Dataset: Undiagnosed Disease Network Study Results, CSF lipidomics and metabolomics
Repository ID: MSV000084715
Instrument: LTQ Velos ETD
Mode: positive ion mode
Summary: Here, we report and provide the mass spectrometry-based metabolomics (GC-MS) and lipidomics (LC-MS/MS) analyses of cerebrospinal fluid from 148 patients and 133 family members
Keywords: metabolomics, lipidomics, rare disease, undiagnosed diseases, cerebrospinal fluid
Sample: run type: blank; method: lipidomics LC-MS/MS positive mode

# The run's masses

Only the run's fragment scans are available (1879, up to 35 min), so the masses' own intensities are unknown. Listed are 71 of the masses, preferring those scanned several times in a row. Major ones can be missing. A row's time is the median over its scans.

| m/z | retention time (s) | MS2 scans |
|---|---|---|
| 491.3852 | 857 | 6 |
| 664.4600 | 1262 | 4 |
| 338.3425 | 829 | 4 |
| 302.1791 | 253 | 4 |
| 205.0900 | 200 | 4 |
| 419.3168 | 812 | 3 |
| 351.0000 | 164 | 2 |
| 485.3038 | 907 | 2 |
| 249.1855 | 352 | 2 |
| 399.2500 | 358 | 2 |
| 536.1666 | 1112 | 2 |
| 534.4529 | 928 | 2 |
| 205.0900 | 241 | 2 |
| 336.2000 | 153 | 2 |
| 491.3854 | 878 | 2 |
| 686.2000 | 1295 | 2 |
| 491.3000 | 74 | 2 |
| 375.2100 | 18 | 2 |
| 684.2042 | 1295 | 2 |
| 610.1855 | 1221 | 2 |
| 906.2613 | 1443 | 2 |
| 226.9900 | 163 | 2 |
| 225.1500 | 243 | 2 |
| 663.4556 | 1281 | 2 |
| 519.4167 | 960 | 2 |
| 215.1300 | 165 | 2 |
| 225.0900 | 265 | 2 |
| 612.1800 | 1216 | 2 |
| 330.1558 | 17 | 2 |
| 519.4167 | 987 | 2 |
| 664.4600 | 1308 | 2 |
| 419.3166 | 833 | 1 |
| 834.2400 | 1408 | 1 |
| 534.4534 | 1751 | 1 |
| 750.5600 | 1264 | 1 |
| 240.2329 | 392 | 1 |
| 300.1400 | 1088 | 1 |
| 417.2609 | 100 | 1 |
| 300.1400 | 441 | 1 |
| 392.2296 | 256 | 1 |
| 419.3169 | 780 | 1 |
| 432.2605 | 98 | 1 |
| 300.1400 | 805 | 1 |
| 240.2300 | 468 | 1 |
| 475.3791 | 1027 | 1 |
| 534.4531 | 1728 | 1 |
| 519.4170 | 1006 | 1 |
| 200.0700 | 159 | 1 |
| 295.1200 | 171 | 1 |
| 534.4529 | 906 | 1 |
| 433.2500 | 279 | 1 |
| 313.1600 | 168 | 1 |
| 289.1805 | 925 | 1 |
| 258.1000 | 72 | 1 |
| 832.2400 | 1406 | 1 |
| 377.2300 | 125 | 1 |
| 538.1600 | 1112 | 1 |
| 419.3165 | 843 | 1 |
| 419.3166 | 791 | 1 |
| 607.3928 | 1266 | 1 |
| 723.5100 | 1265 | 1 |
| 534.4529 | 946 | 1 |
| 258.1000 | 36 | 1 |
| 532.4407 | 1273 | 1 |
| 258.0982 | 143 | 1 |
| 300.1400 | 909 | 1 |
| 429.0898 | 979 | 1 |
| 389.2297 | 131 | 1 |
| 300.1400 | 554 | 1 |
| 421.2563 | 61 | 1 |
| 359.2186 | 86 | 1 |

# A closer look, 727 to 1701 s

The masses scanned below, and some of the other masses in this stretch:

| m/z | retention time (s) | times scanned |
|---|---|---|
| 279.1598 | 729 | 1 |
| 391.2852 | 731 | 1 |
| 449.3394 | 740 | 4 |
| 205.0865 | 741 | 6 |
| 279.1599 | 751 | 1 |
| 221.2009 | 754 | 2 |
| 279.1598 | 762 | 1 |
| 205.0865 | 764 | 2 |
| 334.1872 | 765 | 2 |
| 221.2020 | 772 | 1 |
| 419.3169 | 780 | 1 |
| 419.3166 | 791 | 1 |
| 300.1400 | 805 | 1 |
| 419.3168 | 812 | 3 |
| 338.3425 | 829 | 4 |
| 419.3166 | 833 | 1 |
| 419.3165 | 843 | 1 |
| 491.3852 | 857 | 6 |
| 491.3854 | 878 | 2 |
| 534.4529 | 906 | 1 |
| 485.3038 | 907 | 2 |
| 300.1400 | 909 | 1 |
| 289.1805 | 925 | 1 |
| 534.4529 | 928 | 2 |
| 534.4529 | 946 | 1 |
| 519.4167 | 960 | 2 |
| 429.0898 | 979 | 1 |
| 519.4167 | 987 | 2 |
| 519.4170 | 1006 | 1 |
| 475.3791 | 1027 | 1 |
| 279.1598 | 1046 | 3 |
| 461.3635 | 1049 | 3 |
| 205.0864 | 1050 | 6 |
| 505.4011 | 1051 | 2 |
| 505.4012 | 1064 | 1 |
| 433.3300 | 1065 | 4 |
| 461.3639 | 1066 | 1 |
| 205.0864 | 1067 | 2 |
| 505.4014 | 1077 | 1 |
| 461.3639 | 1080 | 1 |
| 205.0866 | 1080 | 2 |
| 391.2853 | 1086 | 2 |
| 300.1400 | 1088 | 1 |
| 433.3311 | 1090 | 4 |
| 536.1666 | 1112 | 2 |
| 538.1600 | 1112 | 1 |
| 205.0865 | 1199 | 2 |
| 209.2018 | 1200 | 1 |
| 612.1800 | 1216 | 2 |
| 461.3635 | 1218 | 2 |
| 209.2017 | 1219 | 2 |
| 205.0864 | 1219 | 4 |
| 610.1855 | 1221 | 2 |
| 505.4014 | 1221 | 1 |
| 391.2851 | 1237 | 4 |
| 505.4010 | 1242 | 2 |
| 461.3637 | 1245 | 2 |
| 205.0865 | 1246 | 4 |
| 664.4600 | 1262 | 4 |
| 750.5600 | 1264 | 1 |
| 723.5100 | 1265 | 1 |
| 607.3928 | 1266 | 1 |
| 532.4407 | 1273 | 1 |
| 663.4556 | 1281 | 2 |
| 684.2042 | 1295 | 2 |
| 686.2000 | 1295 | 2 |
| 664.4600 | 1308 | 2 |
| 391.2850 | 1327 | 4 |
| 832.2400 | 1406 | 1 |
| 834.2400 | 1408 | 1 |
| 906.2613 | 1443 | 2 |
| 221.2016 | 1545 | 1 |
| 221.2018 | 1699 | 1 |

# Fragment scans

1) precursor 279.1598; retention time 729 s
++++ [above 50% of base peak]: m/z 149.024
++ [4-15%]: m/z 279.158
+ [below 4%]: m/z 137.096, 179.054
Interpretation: Likely formula C16H22O4 ([M+H]+, ion C16H23O4+). Class: Benzene and substituted derivatives.
Peak assignments:
  279.158: C16H23O4+ precursor
  149.024: C8H5O3+
Chance of each structure for C16H22O4 [M+H]+:
  26% Dibutyl phthalate, CCCCOC(=O)c1ccccc1C(=O)OCCCC
  4% Diisobutyl phthalate, CC(C)COC(=O)c1ccccc1C(=O)OCC(C)C
  4% Octyl hydrogen phthalate, CCCCCCCCOC(=O)c1ccccc1C(=O)O
  66% not listed

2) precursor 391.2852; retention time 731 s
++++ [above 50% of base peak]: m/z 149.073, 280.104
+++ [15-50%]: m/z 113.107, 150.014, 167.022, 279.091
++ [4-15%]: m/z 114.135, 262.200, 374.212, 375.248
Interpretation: Best ion formula, uncertain: C24H39O4+. This scan alone may not settle the call. Much of the strong signal is not assigned to this ion.

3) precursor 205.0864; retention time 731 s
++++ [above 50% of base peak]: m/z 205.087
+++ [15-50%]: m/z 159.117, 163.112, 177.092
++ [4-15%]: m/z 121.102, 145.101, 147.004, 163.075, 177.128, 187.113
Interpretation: Best ion formula, uncertain: C12H13O3+. This scan alone may not settle the call.

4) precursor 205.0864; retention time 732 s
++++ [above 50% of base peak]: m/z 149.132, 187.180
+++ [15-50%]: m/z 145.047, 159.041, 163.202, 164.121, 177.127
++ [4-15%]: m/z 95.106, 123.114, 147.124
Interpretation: Best ion formula, uncertain: C12H13O3+. This scan alone may not settle the call. Much of the strong signal is not assigned to this ion.

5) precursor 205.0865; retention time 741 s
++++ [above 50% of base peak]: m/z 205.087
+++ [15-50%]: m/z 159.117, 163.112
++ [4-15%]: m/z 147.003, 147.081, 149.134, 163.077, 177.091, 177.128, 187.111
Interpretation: Best ion formula, uncertain: C12H13O3+. This scan alone may not settle the call.

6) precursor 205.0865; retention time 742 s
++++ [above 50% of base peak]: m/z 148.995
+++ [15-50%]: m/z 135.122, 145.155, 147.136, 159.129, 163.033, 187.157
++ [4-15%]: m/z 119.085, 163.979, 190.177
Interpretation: Best ion formula, uncertain: C12H13O3+. This scan alone may not settle the call. Much of the strong signal is not assigned to this ion.

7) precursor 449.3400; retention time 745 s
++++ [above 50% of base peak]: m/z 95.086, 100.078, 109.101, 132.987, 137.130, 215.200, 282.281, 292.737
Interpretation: Best ion formula, uncertain: C26H45N2O4+. This scan alone may not settle the call.
Peak assignments:
  282.281: C18H36NO+
  215.200: C13H27O2+
  109.101: C8H13+
  95.086: C7H11+

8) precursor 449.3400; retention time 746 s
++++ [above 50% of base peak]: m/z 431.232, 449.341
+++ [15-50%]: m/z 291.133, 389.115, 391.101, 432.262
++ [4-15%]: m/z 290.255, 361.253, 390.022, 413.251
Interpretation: Best ion formula, uncertain: C26H45N2O4+. This scan alone may not settle the call. Much of the strong signal is not assigned to this ion.

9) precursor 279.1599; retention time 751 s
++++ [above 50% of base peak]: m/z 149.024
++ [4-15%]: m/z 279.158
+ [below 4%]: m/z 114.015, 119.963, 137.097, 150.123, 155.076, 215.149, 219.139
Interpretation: Likely formula C16H22O4 ([M+H]+, ion C16H23O4+). Class: Benzene and substituted derivatives.
Peak assignments:
  279.158: C16H23O4+ precursor
  149.024: C8H5O3+

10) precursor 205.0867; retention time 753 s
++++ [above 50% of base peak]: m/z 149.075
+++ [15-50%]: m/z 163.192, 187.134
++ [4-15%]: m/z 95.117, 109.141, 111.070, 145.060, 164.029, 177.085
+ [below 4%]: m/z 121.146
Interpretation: Best ion formula, uncertain: C12H13O3+. This scan alone may not settle the call. Much of the strong signal is not assigned to this ion.

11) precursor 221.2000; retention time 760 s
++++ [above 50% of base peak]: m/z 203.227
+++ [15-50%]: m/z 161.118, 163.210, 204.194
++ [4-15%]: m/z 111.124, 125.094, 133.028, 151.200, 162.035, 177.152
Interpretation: Best ion formula, uncertain: C14H25N2+. This scan alone may not settle the call. Much of the strong signal is not assigned to this ion.

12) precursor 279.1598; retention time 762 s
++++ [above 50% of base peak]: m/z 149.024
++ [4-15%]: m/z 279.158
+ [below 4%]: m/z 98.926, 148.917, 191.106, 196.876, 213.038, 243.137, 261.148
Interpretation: Likely formula C16H22O4 ([M+H]+, ion C16H23O4+).
Peak assignments:
  279.158: C16H23O4+ precursor
  149.024: C8H5O3+

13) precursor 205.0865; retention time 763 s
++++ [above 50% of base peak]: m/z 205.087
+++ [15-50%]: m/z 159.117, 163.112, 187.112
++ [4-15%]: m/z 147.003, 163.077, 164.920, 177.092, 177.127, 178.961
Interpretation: Best ion formula, uncertain: C12H13O3+. This scan alone may not settle the call.

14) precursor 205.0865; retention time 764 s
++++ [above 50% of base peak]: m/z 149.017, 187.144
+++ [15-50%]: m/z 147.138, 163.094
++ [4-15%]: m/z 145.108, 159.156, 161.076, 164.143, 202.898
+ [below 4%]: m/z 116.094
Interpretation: Best ion formula, uncertain: C12H13O3+. This scan alone may not settle the call. Much of the strong signal is not assigned to this ion.

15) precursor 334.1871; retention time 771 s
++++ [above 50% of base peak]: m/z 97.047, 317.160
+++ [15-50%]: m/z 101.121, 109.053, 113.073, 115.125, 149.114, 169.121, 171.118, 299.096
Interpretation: Mass differences fit NH3 to 317.160. By mass alone: 171.118 C13H15+. Formula: undetermined. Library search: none.

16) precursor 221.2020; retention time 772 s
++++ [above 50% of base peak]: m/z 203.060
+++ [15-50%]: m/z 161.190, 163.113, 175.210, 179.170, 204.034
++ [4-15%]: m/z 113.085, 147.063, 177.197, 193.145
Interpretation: Best ion formula, uncertain: C14H25N2+. This scan alone may not settle the call.

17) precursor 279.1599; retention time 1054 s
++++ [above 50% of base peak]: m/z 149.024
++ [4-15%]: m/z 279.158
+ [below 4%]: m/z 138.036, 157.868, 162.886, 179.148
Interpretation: Likely formula C16H22O4 ([M+H]+, ion C16H23O4+). Class: Benzene and substituted derivatives.
Peak assignments:
  279.158: C16H23O4+ precursor
  149.024: C8H5O3+
Chance of each structure for C16H22O4 [M+H]+:
  26% Dibutyl phthalate, CCCCOC(=O)c1ccccc1C(=O)OCCCC
  5% Octyl hydrogen phthalate, CCCCCCCCOC(=O)c1ccccc1C(=O)O
  5% Diisobutyl phthalate, CC(C)COC(=O)c1ccccc1C(=O)OCC(C)C
  64% not listed

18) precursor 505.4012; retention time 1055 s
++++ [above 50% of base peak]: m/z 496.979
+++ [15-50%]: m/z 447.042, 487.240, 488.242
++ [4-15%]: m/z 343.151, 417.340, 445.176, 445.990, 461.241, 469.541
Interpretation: Best ion formula, uncertain: C30H53N2O4+. This scan alone may not settle the call. Much of the strong signal is not assigned to this ion.

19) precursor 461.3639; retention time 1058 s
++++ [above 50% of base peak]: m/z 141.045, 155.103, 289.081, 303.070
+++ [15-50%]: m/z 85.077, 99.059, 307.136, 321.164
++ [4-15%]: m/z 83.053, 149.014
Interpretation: Composition C29H49O4+; not identified further. This scan alone may not settle the call. Much of the strong signal is not assigned to this ion.

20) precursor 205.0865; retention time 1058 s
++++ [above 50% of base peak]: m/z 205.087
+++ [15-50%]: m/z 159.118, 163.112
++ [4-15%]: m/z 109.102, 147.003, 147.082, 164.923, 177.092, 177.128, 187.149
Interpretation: Best ion formula, uncertain: C12H13O3+. This scan alone may not settle the call.

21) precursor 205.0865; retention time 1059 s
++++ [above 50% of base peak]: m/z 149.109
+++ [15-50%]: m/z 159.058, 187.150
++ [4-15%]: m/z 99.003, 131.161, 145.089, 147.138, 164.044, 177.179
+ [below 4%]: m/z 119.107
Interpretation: Composition C12H13O3+; not identified further. This scan alone may not settle the call. Much of the strong signal is not assigned to this ion.

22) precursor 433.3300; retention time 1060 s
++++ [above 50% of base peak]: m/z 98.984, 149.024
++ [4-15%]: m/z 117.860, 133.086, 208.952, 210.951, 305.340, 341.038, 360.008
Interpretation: Best ion formula, uncertain: C27H45O4+. This scan alone may not settle the call.
Peak assignments:
  149.024: C8H5O3+

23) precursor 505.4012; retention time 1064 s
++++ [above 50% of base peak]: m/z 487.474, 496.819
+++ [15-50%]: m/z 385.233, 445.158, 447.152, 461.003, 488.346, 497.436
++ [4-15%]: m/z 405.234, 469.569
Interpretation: Best ion formula, uncertain: C30H53N2O4+. This scan alone may not settle the call. Much of the strong signal is not assigned to this ion.

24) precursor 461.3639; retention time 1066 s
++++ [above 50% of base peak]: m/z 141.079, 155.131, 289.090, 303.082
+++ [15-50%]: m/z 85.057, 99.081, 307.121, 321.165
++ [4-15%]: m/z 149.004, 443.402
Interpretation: Composition C29H49O4+; not identified further. This scan alone may not settle the call. Much of the strong signal is not assigned to this ion.

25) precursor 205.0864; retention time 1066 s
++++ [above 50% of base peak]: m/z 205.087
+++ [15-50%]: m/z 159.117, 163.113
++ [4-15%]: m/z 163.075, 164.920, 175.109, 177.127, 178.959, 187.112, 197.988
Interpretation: Best ion formula, uncertain: C12H13O3+. This scan alone may not settle the call.

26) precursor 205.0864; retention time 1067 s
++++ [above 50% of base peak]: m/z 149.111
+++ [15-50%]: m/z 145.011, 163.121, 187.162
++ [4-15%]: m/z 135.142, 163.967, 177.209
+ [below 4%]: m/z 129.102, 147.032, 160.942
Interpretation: Best ion formula, uncertain: C12H13O3+. This scan alone may not settle the call. Much of the strong signal is not assigned to this ion.

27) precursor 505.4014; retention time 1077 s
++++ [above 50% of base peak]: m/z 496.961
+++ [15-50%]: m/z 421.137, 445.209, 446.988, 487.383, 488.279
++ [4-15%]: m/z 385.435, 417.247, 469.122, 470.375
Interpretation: Best ion formula, uncertain: C30H53N2O4+. This scan alone may not settle the call. Much of the strong signal is not assigned to this ion.

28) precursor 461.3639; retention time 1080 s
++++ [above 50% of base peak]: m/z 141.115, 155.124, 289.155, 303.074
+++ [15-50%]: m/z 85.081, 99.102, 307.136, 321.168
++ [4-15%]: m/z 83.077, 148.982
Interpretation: Composition C29H49O4+; not identified further. This scan alone may not settle the call. Much of the strong signal is not assigned to this ion.

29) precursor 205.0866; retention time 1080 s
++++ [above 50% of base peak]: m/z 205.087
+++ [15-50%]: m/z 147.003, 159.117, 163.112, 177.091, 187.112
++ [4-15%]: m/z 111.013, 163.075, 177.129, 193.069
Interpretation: Best ion formula, uncertain: C12H13O3+. This scan alone may not settle the call.

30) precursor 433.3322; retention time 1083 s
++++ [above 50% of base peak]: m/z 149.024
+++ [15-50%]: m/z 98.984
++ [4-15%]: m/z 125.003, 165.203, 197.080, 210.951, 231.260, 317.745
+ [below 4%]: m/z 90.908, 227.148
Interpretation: Best ion formula, uncertain: C27H45O4+.
Peak assignments:
  197.080: C10H13O4+
  149.024: C8H5O3+
Chance of each structure for C27H44O4 [M+H]+:
  16% 2-O-decyl 1-O-nonyl benzene-1,2-dicarboxylate, CCCCCCCCCCOC(=O)c1ccccc1C(=O)OCCCCCCCCC
  84% not listed

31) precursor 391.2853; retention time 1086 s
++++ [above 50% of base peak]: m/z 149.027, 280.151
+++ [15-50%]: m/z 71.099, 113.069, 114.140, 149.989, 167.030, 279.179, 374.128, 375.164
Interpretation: Best ion formula, uncertain: C24H39O4+. Much of the strong signal is not assigned to this ion.

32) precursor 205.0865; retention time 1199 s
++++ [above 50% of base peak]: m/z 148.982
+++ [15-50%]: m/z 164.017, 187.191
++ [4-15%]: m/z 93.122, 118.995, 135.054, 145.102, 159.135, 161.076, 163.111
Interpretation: Best ion formula, uncertain: C12H13O3+. This scan alone may not settle the call. Much of the strong signal is not assigned to this ion.

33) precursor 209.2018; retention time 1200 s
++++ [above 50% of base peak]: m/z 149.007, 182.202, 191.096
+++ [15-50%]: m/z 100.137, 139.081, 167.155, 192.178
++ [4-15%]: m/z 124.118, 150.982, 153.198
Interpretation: Composition C13H25N2+; not identified further. This scan alone may not settle the call.

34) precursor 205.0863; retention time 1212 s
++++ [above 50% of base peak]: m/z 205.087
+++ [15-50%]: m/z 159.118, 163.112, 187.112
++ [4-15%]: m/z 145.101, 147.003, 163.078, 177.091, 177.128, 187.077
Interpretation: Best ion formula, uncertain: C12H13O3+. This scan alone may not settle the call.

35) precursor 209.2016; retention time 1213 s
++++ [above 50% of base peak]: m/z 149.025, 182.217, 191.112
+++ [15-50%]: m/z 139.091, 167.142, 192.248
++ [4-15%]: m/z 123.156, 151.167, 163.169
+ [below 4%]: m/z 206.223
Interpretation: Composition C13H25N2+; not identified further. This scan alone may not settle the call.

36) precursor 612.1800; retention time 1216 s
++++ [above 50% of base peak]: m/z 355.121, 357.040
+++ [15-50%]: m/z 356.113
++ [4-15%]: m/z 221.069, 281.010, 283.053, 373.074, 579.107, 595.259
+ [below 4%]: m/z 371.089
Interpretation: Likely siloxane background ion. This scan alone may not settle the call.

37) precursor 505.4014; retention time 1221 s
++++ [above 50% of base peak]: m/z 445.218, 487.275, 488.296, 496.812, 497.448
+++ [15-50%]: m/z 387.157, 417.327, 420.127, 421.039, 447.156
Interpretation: Best ion formula, uncertain: C30H53N2O4+. This scan alone may not settle the call. Much of the strong signal is not assigned to this ion.

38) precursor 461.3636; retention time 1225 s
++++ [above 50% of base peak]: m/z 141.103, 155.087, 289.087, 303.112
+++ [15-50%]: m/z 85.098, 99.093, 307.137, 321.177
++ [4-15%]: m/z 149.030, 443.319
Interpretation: Composition C29H49O4+; not identified further. This scan alone may not settle the call. Much of the strong signal is not assigned to this ion.

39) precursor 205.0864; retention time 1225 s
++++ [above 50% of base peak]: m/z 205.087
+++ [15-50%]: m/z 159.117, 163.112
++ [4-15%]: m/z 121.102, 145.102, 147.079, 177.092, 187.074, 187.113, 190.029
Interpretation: Composition C12H13O3+; not identified further. This scan alone may not settle the call.

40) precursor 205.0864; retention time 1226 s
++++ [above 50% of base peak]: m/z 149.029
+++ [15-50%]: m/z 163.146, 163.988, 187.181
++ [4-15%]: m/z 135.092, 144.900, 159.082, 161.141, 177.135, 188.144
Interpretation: Composition C12H13O3+; not identified further. This scan alone may not settle the call. Much of the strong signal is not assigned to this ion.

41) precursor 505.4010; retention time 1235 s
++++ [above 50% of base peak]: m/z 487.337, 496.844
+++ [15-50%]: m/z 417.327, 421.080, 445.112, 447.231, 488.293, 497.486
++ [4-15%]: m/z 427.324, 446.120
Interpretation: Best ion formula, uncertain: C30H53N2O4+. This scan alone may not settle the call. Much of the strong signal is not assigned to this ion.

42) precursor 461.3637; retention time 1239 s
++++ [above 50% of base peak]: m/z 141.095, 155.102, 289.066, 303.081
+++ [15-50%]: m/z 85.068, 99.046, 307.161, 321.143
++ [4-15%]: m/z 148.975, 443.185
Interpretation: Composition C29H49O4+; not identified further. This scan alone may not settle the call. Much of the strong signal is not assigned to this ion.

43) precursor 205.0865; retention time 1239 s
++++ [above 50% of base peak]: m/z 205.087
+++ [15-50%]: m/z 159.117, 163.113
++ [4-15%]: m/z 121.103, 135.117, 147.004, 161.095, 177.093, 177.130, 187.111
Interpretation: Best ion formula, uncertain: C12H13O3+. This scan alone may not settle the call.

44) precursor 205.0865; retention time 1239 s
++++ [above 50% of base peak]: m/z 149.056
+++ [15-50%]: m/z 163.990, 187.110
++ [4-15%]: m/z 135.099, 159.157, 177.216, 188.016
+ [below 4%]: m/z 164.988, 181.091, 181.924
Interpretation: Best ion formula, uncertain: C12H13O3+. This scan alone may not settle the call. Much of the strong signal is not assigned to this ion.

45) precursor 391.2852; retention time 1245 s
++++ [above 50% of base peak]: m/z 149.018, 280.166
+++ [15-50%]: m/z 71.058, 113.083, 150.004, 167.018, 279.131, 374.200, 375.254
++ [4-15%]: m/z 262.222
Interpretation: Best ion formula, uncertain: C24H39O4+. Much of the strong signal is not assigned to this ion.

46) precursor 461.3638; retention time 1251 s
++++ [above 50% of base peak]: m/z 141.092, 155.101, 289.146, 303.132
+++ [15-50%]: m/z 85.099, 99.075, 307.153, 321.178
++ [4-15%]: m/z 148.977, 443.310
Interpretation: Composition C29H49O4+; not identified further. This scan alone may not settle the call. Much of the strong signal is not assigned to this ion.

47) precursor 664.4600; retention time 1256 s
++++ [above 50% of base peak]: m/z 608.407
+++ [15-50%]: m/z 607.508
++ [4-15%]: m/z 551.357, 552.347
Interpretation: Best ion formula, uncertain: C42H64O4P+. What was isolated is the M+1 isotope of that ion.

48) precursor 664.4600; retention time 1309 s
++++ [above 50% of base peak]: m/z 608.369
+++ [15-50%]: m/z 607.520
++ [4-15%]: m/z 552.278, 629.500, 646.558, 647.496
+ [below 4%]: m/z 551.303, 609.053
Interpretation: Best ion formula, uncertain: C42H64O4P+. What was isolated is the M+1 isotope of that ion.

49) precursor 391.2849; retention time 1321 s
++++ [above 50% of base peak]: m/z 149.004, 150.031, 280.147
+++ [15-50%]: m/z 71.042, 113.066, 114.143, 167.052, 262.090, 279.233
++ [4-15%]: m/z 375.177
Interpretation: Best ion formula, uncertain: C24H39O4+. This scan alone may not settle the call. Much of the strong signal is not assigned to this ion.

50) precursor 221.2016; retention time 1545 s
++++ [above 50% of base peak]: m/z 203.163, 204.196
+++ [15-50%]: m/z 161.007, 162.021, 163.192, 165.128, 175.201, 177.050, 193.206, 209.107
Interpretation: Mass differences fit CO to 193.206. Formula: undetermined. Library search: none.

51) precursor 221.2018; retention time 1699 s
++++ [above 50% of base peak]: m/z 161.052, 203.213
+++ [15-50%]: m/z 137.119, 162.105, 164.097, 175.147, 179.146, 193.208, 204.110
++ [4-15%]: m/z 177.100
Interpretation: Mass differences fit CO to 193.208. Formula: undetermined. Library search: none.

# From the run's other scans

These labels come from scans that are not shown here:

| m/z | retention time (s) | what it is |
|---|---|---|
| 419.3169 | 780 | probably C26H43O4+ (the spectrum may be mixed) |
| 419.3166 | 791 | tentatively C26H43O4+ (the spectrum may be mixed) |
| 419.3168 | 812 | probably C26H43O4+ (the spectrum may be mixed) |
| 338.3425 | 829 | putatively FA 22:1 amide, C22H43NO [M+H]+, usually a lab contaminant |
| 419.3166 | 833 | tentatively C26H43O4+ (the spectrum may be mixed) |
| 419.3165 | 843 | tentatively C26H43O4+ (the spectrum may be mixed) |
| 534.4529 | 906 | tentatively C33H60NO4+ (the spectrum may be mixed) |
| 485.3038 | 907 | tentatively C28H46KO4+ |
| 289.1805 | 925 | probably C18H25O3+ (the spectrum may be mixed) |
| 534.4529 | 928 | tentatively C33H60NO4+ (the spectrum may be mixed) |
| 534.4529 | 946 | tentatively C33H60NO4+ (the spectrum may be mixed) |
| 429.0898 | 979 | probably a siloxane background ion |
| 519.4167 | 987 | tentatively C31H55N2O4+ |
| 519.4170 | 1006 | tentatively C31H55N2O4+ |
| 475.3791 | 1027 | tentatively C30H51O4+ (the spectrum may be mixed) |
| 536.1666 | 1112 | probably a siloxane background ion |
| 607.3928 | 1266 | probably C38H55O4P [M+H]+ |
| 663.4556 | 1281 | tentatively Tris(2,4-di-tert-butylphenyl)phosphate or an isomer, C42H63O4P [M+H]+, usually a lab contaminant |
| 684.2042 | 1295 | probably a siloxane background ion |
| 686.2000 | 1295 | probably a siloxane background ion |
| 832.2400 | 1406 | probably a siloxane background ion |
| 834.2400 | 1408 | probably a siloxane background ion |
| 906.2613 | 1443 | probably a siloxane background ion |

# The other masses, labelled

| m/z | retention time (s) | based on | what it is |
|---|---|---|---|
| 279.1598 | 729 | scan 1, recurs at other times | probably C16H22O4 [M+H]+ (perhaps background, or a peak's tail) |
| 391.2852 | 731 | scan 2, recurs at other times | tentatively C24H39O4+ (the spectrum may be mixed) (perhaps background, or a peak's tail) |
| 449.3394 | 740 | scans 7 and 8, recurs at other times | tentatively C26H45N2O4+ (perhaps background, or a peak's tail) |
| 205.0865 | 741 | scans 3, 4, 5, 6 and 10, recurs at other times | tentatively C12H13O3+ (perhaps background, or a peak's tail) |
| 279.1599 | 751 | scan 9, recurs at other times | probably C16H22O4 [M+H]+ (perhaps background, or a peak's tail) |
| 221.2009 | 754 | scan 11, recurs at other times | tentatively C14H25N2+ (the spectrum may be mixed) (perhaps background, or a peak's tail) |
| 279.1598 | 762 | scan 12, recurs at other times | probably C16H22O4 [M+H]+ (perhaps background, or a peak's tail) |
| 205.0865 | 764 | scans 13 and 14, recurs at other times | tentatively C12H13O3+ (perhaps background, or a peak's tail) |
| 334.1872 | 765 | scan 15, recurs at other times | unknown (perhaps background, or a peak's tail) |
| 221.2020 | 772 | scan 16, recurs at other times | tentatively C14H25N2+ (perhaps background, or a peak's tail) |
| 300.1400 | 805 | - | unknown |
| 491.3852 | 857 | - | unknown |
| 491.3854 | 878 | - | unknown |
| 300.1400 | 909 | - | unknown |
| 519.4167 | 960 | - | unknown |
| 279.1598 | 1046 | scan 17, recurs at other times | probably C16H22O4 [M+H]+ (perhaps background, or a peak's tail) |
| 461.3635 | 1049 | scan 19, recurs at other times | probably C29H49O4+ (the spectrum may be mixed) (perhaps background, or a peak's tail) |
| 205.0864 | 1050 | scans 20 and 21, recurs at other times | tentatively C12H13O3+ (perhaps background, or a peak's tail) |
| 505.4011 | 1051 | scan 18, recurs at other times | tentatively C30H53N2O4+ (the spectrum may be mixed) (perhaps background, or a peak's tail) |
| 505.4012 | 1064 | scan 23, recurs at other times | tentatively C30H53N2O4+ (the spectrum may be mixed) (perhaps background, or a peak's tail) |
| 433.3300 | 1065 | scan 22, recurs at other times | tentatively C27H45O4+ (perhaps background, or a peak's tail) |
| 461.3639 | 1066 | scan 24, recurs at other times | probably C29H49O4+ (the spectrum may be mixed) (perhaps background, or a peak's tail) |
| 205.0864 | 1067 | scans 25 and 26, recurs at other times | tentatively C12H13O3+ (perhaps background, or a peak's tail) |
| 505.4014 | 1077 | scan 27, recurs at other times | tentatively C30H53N2O4+ (the spectrum may be mixed) (perhaps background, or a peak's tail) |
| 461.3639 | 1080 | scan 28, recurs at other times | probably C29H49O4+ (the spectrum may be mixed) (perhaps background, or a peak's tail) |
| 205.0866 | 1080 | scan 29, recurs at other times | tentatively C12H13O3+ (perhaps background, or a peak's tail) |
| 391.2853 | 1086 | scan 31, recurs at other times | tentatively C24H39O4+ (the spectrum may be mixed) (perhaps background, or a peak's tail) |
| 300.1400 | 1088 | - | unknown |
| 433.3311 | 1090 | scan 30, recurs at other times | tentatively C27H45O4+ (perhaps background, or a peak's tail) |
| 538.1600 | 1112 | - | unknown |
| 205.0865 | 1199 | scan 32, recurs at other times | tentatively C12H13O3+ (the spectrum may be mixed) (perhaps background, or a peak's tail) |
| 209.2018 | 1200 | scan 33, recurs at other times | probably C13H25N2+ (perhaps background, or a peak's tail) |
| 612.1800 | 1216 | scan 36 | probably a siloxane background ion |
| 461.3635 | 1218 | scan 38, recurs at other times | probably C29H49O4+ (the spectrum may be mixed) (perhaps background, or a peak's tail) |
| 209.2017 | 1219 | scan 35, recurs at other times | probably C13H25N2+ (perhaps background, or a peak's tail) |
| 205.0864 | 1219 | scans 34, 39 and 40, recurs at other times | tentatively C12H13O3+ (perhaps background, or a peak's tail) |
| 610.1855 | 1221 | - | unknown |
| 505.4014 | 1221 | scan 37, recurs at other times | tentatively C30H53N2O4+ (the spectrum may be mixed) (perhaps background, or a peak's tail) |
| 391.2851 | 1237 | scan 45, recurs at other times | tentatively C24H39O4+ (the spectrum may be mixed) (perhaps background, or a peak's tail) |
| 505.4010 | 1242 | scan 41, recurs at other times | tentatively C30H53N2O4+ (the spectrum may be mixed) (perhaps background, or a peak's tail) |
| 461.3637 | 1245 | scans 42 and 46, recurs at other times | probably C29H49O4+ (the spectrum may be mixed) (perhaps background, or a peak's tail) |
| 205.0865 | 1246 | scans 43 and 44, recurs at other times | tentatively C12H13O3+ (perhaps background, or a peak's tail) |
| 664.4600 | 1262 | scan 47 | perhaps an isotope peak of C42H64O4P+ |
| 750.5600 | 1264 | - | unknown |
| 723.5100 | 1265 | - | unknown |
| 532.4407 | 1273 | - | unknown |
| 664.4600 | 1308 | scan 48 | perhaps an isotope peak of C42H64O4P+ |
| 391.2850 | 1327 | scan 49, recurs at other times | tentatively C24H39O4+ (the spectrum may be mixed) (perhaps background, or a peak's tail) |
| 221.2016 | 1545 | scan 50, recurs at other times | unknown (perhaps background, or a peak's tail) |
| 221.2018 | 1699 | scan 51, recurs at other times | unknown (perhaps background, or a peak's tail) |